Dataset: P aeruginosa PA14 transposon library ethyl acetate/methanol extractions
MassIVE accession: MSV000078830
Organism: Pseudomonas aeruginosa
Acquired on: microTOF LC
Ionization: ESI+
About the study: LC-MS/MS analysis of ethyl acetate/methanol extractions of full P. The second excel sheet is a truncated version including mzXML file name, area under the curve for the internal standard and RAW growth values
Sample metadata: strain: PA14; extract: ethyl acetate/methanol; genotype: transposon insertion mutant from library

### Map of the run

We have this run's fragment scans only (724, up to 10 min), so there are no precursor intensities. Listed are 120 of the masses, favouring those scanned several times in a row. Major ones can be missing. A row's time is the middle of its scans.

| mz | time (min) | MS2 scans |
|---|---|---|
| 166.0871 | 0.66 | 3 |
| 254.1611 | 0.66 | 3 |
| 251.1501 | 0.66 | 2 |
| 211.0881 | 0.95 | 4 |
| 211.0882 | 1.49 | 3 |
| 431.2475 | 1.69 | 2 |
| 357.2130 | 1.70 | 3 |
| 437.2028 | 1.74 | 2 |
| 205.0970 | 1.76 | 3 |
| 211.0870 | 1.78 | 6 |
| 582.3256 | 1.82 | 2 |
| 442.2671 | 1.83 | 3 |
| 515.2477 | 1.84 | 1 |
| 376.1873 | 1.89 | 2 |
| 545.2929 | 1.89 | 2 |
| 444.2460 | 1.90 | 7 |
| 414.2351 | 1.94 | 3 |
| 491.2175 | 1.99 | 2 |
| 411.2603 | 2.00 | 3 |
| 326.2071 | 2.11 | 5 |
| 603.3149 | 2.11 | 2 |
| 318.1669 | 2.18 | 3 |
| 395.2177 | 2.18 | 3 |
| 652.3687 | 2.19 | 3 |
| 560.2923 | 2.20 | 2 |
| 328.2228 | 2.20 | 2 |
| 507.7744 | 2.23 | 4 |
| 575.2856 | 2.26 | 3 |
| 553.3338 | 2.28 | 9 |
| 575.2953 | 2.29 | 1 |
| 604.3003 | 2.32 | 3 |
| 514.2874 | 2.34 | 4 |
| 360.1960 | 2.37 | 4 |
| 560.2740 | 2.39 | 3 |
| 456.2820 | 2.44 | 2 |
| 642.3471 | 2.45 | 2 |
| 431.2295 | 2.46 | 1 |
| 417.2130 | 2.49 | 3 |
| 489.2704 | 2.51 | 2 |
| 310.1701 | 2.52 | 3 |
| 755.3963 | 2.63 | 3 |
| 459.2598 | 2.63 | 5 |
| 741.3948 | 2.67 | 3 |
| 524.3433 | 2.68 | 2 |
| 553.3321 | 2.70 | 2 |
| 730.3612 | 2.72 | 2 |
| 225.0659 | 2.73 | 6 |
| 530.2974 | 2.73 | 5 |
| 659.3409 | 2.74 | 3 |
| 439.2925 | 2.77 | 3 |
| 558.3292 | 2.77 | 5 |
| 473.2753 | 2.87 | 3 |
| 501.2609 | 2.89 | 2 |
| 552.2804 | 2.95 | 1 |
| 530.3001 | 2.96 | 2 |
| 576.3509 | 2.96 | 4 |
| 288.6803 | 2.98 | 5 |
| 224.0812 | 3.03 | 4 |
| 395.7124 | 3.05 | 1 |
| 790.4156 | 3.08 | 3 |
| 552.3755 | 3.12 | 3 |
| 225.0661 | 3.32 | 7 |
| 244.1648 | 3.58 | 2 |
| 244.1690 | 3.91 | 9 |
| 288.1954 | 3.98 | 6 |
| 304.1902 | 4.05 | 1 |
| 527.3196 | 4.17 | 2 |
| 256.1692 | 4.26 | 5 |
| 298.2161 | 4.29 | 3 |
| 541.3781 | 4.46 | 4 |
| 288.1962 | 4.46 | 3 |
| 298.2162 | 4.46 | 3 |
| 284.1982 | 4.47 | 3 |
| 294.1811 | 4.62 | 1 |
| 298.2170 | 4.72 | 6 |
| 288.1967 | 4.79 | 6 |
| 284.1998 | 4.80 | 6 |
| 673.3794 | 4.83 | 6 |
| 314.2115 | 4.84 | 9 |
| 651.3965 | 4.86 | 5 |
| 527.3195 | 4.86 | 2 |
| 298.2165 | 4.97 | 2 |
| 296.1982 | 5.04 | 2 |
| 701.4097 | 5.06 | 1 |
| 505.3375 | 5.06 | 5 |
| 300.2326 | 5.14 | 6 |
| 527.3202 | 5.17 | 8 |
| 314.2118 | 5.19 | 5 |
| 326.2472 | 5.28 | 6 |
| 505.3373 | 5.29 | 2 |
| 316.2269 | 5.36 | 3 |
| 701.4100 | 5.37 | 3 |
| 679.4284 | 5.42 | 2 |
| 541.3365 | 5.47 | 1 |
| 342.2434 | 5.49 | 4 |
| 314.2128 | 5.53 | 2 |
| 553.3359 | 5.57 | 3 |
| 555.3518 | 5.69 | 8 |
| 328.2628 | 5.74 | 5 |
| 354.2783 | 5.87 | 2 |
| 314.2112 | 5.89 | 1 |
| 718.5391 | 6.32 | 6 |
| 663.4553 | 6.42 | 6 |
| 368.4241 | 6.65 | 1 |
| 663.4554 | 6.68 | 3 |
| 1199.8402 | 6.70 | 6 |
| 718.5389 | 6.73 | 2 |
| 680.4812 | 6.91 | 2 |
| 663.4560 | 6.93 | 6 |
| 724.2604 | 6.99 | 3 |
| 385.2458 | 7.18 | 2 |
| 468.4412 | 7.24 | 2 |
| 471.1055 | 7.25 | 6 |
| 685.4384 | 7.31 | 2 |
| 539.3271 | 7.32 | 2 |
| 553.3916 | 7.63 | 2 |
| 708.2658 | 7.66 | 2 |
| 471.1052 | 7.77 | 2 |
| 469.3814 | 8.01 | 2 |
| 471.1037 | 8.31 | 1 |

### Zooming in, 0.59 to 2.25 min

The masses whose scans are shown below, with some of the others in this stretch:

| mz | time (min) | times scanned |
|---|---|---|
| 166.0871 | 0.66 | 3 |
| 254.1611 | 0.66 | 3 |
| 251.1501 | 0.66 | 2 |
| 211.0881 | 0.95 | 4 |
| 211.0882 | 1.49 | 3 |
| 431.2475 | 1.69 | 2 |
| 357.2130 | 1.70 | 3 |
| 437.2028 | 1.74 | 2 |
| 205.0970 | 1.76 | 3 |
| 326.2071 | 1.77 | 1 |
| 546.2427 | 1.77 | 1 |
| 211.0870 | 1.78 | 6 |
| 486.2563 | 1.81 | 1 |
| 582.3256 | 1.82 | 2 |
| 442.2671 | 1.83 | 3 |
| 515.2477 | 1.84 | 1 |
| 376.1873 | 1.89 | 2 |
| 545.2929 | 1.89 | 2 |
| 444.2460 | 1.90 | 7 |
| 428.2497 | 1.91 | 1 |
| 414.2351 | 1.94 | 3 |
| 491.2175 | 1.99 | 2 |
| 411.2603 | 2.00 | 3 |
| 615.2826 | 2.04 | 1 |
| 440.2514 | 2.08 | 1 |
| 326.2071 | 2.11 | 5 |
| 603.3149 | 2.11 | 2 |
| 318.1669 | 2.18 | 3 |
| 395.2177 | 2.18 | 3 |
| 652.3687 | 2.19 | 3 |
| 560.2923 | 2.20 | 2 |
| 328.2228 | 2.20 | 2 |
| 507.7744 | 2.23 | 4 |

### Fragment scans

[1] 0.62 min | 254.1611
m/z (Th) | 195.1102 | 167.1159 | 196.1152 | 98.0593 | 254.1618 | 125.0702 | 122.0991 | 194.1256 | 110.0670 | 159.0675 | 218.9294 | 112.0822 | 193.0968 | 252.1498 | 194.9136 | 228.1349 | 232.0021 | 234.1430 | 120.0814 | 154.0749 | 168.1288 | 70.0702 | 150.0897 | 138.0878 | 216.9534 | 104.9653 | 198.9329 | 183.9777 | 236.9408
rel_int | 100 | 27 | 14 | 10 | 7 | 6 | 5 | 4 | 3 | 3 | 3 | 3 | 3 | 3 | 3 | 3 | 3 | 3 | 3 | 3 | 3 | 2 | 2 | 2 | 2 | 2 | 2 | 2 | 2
[M+H]+ of C11H19N5O2; a weak lead is Verpacamide A, NC(N)=NCCCC1NC(=O)C2CCCN2C1=O or something close to it.
Fragment ions: 254.1618 C11H20N5O2+ precursor; 125.0702 C6H9N2O+; 98.0593 C5H8NO+

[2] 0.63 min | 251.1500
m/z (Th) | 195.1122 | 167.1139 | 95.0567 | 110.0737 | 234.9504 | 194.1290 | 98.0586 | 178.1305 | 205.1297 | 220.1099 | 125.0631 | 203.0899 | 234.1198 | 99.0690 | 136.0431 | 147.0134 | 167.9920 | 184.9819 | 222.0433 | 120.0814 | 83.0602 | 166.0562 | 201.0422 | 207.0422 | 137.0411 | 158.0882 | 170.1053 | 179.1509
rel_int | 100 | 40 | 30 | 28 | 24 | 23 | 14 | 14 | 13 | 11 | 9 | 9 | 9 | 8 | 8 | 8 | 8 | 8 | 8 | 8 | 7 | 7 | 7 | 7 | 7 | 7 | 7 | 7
C12H19N4O2+; most likely C12H18N4O2 as [M+H]+. No structure assigned. Likely class: Carboxylic acids and derivatives. This scan alone may not settle the call.
Fragment ions: 220.1099 C11H14N3O2+ (loss of CH5N); 195.1122 C10H15N2O2+ (loss of C2H4N2); 194.1290 C10H16N3O+ (loss of C2H3NO); 120.0814 C8H10N+; 83.0602 C4H7N2+
Chance of each structure for C12H18N4O2 [M+H]+: Cyclo(histidyl-leucyl), CC(C)CC1NC(=O)C(Cc2cnc[nH]2)NC1=O, p=0.30; not listed, p=0.70

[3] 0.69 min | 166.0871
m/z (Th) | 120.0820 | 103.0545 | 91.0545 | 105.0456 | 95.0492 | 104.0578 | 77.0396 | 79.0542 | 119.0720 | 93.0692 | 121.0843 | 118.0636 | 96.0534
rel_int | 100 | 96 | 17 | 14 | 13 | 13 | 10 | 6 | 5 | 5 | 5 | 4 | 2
[M+H]+ of C9H11NO2; best candidate, uncertain: Phenylalanine, NC(Cc1ccccc1)C(=O)O. This scan alone may not settle the call.
Fragment ions: 120.0820 C8H10N+ (loss of CH2O2); 118.0636 C8H8N+ (loss of CH4O2); 103.0545 C8H7+ (loss of CH5NO2); 95.0492 C6H7O+ (loss of C3H5NO); 93.0692 C7H9+ (loss of C2H3NO2); 91.0545 C7H7+ (loss of C2H5NO2); 79.0542 C6H7+ (loss of C3H5NO2); 77.0396 C6H5+ (loss of C3H7NO2)
Chance of each structure for C9H11NO2 [M+H]+: Phenylalanine, NC(Cc1ccccc1)C(=O)O, p=0.57; not listed, p=0.43

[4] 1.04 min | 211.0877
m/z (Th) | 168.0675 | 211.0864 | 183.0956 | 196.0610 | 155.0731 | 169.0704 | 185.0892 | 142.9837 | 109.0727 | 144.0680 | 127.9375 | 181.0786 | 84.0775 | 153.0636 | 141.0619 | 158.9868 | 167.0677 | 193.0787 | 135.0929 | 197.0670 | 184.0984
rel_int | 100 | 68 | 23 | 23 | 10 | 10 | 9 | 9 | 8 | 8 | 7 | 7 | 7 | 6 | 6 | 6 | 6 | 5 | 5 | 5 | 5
C13H11N2O+; most likely C13H10N2O as [M+H]+. No structure assigned. This scan alone may not settle the call.

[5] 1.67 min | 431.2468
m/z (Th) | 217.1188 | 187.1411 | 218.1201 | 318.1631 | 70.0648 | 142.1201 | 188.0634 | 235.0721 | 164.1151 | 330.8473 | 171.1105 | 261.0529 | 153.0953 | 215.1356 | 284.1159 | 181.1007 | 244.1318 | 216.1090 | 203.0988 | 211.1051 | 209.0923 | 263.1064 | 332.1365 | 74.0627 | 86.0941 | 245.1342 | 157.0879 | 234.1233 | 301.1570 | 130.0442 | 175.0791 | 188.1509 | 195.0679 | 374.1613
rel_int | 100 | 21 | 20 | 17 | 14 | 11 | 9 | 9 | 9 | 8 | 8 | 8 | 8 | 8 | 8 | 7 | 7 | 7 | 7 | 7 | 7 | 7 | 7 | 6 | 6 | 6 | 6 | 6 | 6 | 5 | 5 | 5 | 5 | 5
Tentative composition C19H35N4O7+. This scan alone may not settle the call.
Fragment ions: 318.1631 C13H24N3O6+; 301.1570 C17H21N2O3+; 244.1318 C10H18N3O4+; 235.0721 C11H11N2O4+; 234.1233 C12H16N3O2+; 217.1188 C9H17N2O4+; 209.0923 C10H13N2O3+; 181.1007 C14H13+; 70.0648 C4H8N+

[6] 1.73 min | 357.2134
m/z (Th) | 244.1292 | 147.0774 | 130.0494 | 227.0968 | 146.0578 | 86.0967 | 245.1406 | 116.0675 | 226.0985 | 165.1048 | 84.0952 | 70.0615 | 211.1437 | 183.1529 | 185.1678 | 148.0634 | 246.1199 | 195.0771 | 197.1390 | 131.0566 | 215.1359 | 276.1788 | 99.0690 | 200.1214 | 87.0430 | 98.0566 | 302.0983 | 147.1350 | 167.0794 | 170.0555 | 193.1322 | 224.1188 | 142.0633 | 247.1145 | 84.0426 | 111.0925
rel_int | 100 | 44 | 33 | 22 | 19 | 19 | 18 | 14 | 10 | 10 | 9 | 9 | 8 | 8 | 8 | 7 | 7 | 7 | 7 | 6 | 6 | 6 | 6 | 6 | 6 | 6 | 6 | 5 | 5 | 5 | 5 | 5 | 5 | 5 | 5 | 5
Tentative composition C16H29N4O5+.
Fragment ions: 276.1788 C13H26NO5+ (loss of C3H3N3); 244.1292 C10H18N3O4+; 226.0985 C13H12N3O+; 224.1188 C14H14N3+; 211.1437 C11H19N2O2+; 197.1390 C9H17N4O+; 195.0771 C9H11N2O3+; 193.1322 C11H17N2O+; 170.0555 C6H8N3O3+; 147.0774 C5H11N2O3+; 130.0494 C5H8NO3+; 111.0925 C6H11N2+; 87.0430 C4H7O2+; 86.0967 C5H12N+
Chance of each structure for C16H28N4O5 [M+H]+: Ile-Pro-Gln, CCC(C)C(N)C(=O)N1CCCC1C(=O)NC(CCC(N)=O)C(=O)O, p=0.19; Leu-Pro-Gln, CC(C)CC(N)C(=O)N1CCCC1C(=O)NC(CCC(N)=O)C(=O)O, p=0.07; not listed, p=0.74

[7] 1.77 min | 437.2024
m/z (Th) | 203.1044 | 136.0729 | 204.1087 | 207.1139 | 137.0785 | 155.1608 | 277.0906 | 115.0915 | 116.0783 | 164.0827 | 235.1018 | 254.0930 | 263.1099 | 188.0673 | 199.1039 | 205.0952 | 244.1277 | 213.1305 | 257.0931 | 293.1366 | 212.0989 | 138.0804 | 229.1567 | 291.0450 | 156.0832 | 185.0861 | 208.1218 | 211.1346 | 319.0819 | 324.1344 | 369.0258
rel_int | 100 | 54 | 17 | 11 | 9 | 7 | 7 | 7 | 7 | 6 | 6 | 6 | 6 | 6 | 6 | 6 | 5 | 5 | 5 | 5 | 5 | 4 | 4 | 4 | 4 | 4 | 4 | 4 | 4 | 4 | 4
C20H29N4O7+; most likely C20H28N4O7 as [M+H]+. No structure assigned.
Fragment ions: 263.1099 C11H19O7+; 244.1277 C10H18N3O4+; 235.1018 C7H15N4O5+; 207.1139 C11H15N2O2+; 199.1039 C4H15N4O5+; 188.0673 C6H10N3O4+; 164.0827 C8H10N3O+
Chance of each structure for C20H28N4O7 [M+H]+: CC(N)C(=O)NC(Cc1ccc(O)cc1)C(=O)N1CCCC1C(=O)NC(CO)C(=O)O (in silico), p=0.21; not listed, p=0.79

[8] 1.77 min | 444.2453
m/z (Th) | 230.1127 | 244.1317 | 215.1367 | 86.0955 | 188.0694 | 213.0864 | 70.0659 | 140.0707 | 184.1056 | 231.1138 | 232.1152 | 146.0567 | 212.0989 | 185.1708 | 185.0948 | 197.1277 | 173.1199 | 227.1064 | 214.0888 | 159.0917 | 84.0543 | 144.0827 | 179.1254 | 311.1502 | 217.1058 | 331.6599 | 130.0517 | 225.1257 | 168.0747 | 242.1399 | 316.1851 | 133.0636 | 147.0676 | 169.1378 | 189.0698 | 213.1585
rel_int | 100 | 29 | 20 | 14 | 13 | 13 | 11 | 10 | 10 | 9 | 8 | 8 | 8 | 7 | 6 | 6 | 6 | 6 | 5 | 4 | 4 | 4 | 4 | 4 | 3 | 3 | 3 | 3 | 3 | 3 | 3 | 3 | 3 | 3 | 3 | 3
C19H34N5O7+; most likely C19H33N5O7 as [M+H]+. No structure assigned. This scan alone may not settle the call.
Fragment ions: 230.1127 C9H16N3O4+; 227.1064 C15H15O2+; 213.0864 C9H13N2O4+; 197.1277 C10H17N2O2+; 188.0694 C11H10NO2+; 159.0917 C10H11N2+; 146.0567 C4H8N3O3+; 144.0827 C10H10N+; 140.0707 C7H10NO2+; 86.0955 C5H12N+; 84.0543 C3H6N3+; 70.0659 C4H8N+
Chance of each structure for C19H33N5O7 [M+H]+: CC(C)C(NC(=O)C1CCCN1C(=O)C(NC(=O)C(N)CCC(N)=O)C(C)O)C(=O)O (in silico), p=0.10; not listed, p=0.90

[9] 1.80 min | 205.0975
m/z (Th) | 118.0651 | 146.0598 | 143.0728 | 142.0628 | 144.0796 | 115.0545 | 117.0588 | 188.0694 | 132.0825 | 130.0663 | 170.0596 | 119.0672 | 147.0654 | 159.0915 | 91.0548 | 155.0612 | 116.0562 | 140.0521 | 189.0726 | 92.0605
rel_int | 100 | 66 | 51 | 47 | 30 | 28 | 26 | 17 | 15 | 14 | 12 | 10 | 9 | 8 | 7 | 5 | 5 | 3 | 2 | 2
[M+H]+ of C11H12N2O2, probably Tryptophan, NC(Cc1c[nH]c2ccccc12)C(=O)O. Likely class: Indoles and derivatives.
Fragment ions: 188.0694 C11H10NO2+ (loss of NH3); 170.0596 C11H8NO+ (loss of H2O + NH3); 159.0915 C10H11N2+ tryptophan immonium; 155.0612 C10H7N2+; 146.0598 C9H8NO+ (loss of C2H5NO); 144.0796 C10H10N+ (loss of CH3NO2); 132.0825 C9H10N+ (*Cc1c[nH]c2ccccc12); 130.0663 C9H8N+ indolylmethyl (quinolinium); 118.0651 C8H8N+ (*c1c[nH]c2ccccc12); 115.0545 C9H7+ (loss of C2H6N2O2); 91.0548 C7H7+
Chance of each structure for C11H12N2O2 [M+H]+: Tryptophan, NC(Cc1c[nH]c2ccccc12)C(=O)O, p=0.71; not listed, p=0.29

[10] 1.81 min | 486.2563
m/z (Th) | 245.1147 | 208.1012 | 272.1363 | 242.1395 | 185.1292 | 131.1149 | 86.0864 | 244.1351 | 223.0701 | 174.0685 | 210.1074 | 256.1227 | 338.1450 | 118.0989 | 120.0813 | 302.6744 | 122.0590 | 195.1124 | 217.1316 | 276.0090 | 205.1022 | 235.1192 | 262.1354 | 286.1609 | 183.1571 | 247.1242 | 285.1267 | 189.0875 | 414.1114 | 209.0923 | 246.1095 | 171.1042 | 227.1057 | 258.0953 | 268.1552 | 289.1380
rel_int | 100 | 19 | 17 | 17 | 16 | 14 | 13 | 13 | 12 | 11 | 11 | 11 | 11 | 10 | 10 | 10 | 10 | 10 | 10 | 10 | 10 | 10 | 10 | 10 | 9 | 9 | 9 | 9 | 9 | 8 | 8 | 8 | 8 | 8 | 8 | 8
C21H36N5O8+; most likely C21H35N5O8 as [M+H]+. No structure assigned. This scan alone may not settle the call.
Fragment ions: 338.1450 C14H20N5O5+; 286.1609 C9H24N3O7+; 285.1267 C9H21N2O8+; 268.1552 C14H22NO4+; 262.1354 C17H16N3+; 256.1227 C6H18N5O6+; 247.1242 C17H15N2+; 244.1351 C15H18NO2+; 227.1057 C15H15O2+; 223.0701 C10H11N2O4+; 210.1074 C6H16N3O5+; 209.0923 C10H13N2O3+; 205.1022 C16H13+; 195.1124 C10H15N2O2+; 189.0875 C7H13N2O4+; 185.1292 C9H17N2O2+; 122.0590 C7H8NO+; 120.0813 C8H10N+
Chance of each structure for C21H35N5O8 [M+H]+: CC(C)CC(N)C(=O)NC(CCC(N)=O)C(=O)N1CCCC1C(=O)NC(CCC(=O)O)C(=O)O (in silico), p=0.08; CCC(C)C(N)C(=O)NC(CCC(N)=O)C(=O)N1CCCC1C(=O)NC(CCC(=O)O)C(=O)O (in silico), p=0.05; not listed, p=0.87

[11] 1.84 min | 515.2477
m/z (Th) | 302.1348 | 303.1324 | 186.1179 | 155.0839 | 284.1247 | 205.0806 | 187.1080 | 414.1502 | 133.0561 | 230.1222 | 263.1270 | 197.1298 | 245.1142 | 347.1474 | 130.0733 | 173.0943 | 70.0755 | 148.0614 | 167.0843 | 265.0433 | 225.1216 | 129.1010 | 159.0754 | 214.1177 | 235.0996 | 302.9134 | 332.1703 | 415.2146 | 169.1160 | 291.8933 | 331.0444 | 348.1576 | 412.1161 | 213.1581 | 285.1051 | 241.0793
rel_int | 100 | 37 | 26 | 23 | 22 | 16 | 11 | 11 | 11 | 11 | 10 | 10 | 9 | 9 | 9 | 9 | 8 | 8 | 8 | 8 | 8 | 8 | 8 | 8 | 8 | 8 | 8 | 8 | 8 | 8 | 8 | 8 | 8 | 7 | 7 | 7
C21H35N6O9+; most likely C21H34N6O9 as [M+H]+. No structure assigned. This scan alone may not settle the call.
Fragment ions: 414.1502 C17H24N3O9+; 348.1576 C17H22N3O5+; 302.1348 C12H20N3O6+; 284.1247 C12H18N3O5+; 235.0996 C14H11N4+; 230.1222 C8H16N5O3+; 214.1177 C9H16N3O3+; 205.0806 C7H13N2O5+; 197.1298 C10H17N2O2+; 187.1080 C8H15N2O3+; 167.0843 C13H11+; 159.0754 C6H11N2O3+; 155.0839 C12H11+
Chance of each structure for C21H34N6O9 [M+H]+: CC(C)C(NC(=O)C(N)CC(N)=O)C(=O)N1CCCC1C(=O)NCC(=O)NC(CCC(=O)O)C(=O)O (in silico), p=0.17; not listed, p=0.83

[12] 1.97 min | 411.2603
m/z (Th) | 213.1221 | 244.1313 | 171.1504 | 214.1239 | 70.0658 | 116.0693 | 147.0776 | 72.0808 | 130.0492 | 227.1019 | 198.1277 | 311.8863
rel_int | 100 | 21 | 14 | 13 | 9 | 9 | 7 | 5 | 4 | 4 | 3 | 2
[M+H]+ of C20H34N4O5; a weak lead is CC(C)C(N)C(=O)NC(C(=O)N1CCCC1C(=O)N1CCCC1C(=O)O)C(C)C or something close to it. Likely class: Polypeptides.
Fragment ions: 244.1313 C10H18N3O4+; 213.1221 C10H17N2O3+; 171.1504 C9H19N2O+; 147.0776 C5H11N2O3+; 130.0492 C5H8NO3+; 72.0808 C4H10N+; 70.0658 C4H8N+

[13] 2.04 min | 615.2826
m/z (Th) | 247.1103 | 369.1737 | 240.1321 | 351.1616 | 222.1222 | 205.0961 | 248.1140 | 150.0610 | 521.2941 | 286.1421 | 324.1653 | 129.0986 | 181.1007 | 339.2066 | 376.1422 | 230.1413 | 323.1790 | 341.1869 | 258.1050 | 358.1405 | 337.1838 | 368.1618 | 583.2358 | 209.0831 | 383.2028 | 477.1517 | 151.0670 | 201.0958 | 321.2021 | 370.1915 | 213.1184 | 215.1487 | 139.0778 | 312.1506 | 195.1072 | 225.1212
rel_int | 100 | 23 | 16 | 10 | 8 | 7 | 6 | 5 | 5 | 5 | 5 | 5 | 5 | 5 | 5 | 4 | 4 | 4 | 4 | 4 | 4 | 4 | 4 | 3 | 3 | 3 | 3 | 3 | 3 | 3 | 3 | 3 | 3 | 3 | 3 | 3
C26H43N6O9S+; most likely C26H42N6O9S as [M+H]+. No structure assigned. This scan alone may not settle the call.
Fragment ions: 205.0961 C11H13N2O2+
Chance of each structure for C26H42N6O9S [M+H]+: CSCCC(NC(=O)C1CCCN1C(=O)C(CCC(=O)O)NC(=O)C(CCCCN)NC(=O)C1CCC(=O)N1)C(=O)O (in silico), p=0.18; not listed, p=0.82

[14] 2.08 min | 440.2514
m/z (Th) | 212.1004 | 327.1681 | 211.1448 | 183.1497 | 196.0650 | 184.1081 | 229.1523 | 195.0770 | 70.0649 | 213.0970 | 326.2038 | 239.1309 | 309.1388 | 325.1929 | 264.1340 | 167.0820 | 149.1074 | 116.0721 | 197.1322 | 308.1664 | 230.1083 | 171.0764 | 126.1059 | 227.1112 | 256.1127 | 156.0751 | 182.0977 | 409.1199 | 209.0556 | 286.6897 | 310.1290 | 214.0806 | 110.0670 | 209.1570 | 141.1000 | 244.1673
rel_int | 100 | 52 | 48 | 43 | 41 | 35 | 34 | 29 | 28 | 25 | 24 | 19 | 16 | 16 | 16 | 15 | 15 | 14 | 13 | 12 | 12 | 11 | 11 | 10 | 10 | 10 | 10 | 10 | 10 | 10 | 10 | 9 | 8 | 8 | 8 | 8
C20H34N5O6+; most likely C20H33N5O6 as [M+H]+. No structure assigned. This scan alone may not settle the call.
Fragment ions: 310.1290 C15H20NO6+; 264.1340 C13H18N3O3+; 239.1309 C14H15N4+; 229.1523 C11H21N2O3+; 213.0970 C8H13N4O3+; 211.1448 C11H19N2O2+; 209.0556 C9H9N2O4+; 197.1322 C15H17+; 195.0770 C9H11N2O3+; 184.1081 C8H14N3O2+; 183.1497 C10H19N2O+; 182.0977 C13H12N+; 171.0764 C7H11N2O3+; 167.0820 C8H11N2O2+; 156.0751 C6H10N3O2+; 149.1074 C9H13N2+; 116.0721 C5H10NO2+; 70.0649 C4H8N+
Chance of each structure for C20H33N5O6 [M+H]+: CCC(C)C(N)C(=O)N1CCCC1C(=O)NC(CC(N)=O)C(=O)N1CCCC1C(=O)O (in silico), p=0.05; CC(C)CC(N)C(=O)N1CCCC1C(=O)NC(CC(N)=O)C(=O)N1CCCC1C(=O)O (in silico), p=0.05; not listed, p=0.90

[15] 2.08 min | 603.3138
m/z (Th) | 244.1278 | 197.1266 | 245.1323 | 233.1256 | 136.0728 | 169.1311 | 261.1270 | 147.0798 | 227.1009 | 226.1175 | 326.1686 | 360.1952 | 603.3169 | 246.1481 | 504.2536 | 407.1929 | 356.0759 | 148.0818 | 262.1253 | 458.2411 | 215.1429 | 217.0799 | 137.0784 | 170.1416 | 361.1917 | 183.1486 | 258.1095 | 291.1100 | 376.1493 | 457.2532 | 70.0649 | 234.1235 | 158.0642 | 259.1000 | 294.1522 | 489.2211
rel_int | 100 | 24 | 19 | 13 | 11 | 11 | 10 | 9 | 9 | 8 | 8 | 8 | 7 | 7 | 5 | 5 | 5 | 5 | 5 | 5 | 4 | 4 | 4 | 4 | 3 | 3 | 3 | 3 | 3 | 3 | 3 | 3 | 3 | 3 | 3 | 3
[M+H]+ of C29H42N6O8; probably CC(C)C(N)C(=O)N1CCCC1C(=O)NC(Cc1ccc(O)cc1)C(=O)N1CCCC1C(=O)NC(CCC(N)=O)C(=O)O or a near isomer.
Fragment ions: 603.3169 C29H43N6O8+ precursor; 356.0759 C18H14NO7+; 262.1253 C18H16NO+; 261.1270 C19H17O+; 246.1481 C15H20NO2+; 226.1175 C10H16N3O3+; 215.1429 C15H19O+; 147.0798 C10H11O+

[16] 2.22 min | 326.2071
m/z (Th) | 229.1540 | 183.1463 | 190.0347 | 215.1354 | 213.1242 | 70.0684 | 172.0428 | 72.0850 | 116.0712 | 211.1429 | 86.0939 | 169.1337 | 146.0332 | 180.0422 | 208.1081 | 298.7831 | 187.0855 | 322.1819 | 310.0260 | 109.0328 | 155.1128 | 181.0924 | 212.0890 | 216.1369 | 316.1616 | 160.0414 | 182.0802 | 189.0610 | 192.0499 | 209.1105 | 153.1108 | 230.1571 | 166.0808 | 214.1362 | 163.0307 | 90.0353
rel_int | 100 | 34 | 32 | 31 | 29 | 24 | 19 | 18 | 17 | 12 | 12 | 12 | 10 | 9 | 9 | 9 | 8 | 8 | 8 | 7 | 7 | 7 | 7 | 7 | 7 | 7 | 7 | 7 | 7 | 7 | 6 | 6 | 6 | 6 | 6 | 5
Tentative composition C16H28N3O4+.
Fragment ions: 229.1540 C11H21N2O3+ (loss of C5H7NO); 213.1242 C10H17N2O3+; 211.1429 C11H19N2O2+; 208.1081 C10H14N3O2+; 182.0802 C9H12NO3+; 169.1337 C9H17N2O+; 166.0808 C4H12N3O4+; 146.0332 C7H4N3O+; 116.0712 C5H10NO2+; 90.0353 C6H4N+
Chance of each structure for C16H27N3O4 [M+H]+: Ile-Pro-Pro, CCC(C)C(N)C(=O)N1CCCC1C(=O)N1CCCC1C(=O)O, p=0.19; Pro-Ile-Pro, CCC(C)C(NC(=O)C1CCCN1)C(=O)N1CCCC1C(=O)O, p=0.16; Leu-Pro-Pro, CC(C)CC(N)C(=O)N1CCCC1C(=O)N1CCCC1C(=O)O, p=0.09; Pro-Leu-Pro, CC(C)CC(NC(=O)C1CCCN1)C(=O)N1CCCC1C(=O)O, p=0.07; CC(C)C(NC(=O)C1CCN(C(=O)C2CCCN2)CC1)C(=O)O, p=0.07; not listed, p=0.42

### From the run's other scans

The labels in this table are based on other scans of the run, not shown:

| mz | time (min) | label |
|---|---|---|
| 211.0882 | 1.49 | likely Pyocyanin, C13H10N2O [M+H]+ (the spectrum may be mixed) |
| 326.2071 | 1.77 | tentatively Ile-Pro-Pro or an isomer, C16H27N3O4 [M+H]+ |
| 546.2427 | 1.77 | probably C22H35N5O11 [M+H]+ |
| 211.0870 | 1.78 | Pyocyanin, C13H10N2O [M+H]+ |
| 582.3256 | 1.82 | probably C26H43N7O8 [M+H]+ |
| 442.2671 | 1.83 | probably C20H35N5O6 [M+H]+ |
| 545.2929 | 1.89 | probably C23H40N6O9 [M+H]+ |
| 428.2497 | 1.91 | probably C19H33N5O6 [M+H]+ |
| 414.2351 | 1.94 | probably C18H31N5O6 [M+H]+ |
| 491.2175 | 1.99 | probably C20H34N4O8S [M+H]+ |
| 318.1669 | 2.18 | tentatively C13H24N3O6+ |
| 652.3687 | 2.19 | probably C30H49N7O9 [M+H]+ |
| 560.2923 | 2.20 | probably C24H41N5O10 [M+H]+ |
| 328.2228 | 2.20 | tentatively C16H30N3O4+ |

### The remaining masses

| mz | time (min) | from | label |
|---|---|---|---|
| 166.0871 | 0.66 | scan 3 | tentatively Phenylalanine, C9H11NO2 [M+H]+ |
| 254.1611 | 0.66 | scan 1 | tentatively Verpacamide A or an isomer, C11H19N5O2 [M+H]+ |
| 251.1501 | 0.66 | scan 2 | probably C12H18N4O2 [M+H]+ |
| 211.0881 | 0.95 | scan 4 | probably C13H10N2O [M+H]+ |
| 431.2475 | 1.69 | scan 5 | tentatively C19H35N4O7+ |
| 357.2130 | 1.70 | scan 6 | tentatively C16H29N4O5+ |
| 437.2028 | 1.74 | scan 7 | probably C20H28N4O7 [M+H]+ |
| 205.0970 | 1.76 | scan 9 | likely Tryptophan, C11H12N2O2 [M+H]+ |
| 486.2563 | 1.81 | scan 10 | probably C21H35N5O8 [M+H]+ |
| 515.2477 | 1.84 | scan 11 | probably C21H34N6O9 [M+H]+ |
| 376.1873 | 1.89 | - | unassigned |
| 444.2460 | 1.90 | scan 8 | probably C19H33N5O7 [M+H]+ |
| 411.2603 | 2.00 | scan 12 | tentatively CC(C)C(N)C(=O)NC(C(=O)N1CCCC1C(=O)N1CCCC1C(=O)O)C(C)C or an isomer, C20H34N4O5 [M+H]+ |
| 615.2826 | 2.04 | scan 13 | probably C26H42N6O9S [M+H]+ |
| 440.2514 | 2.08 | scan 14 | probably C20H33N5O6 [M+H]+ |
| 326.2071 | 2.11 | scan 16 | tentatively C16H28N3O4+ |
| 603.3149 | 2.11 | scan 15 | likely CC(C)C(N)C(=O)N1CCCC1C(=O)NC(Cc1ccc(O)cc1)C(=O)N1CCCC1C(=O)NC(CCC(N)=O)C(=O)O or an isomer, C29H42N6O8 [M+H]+ |
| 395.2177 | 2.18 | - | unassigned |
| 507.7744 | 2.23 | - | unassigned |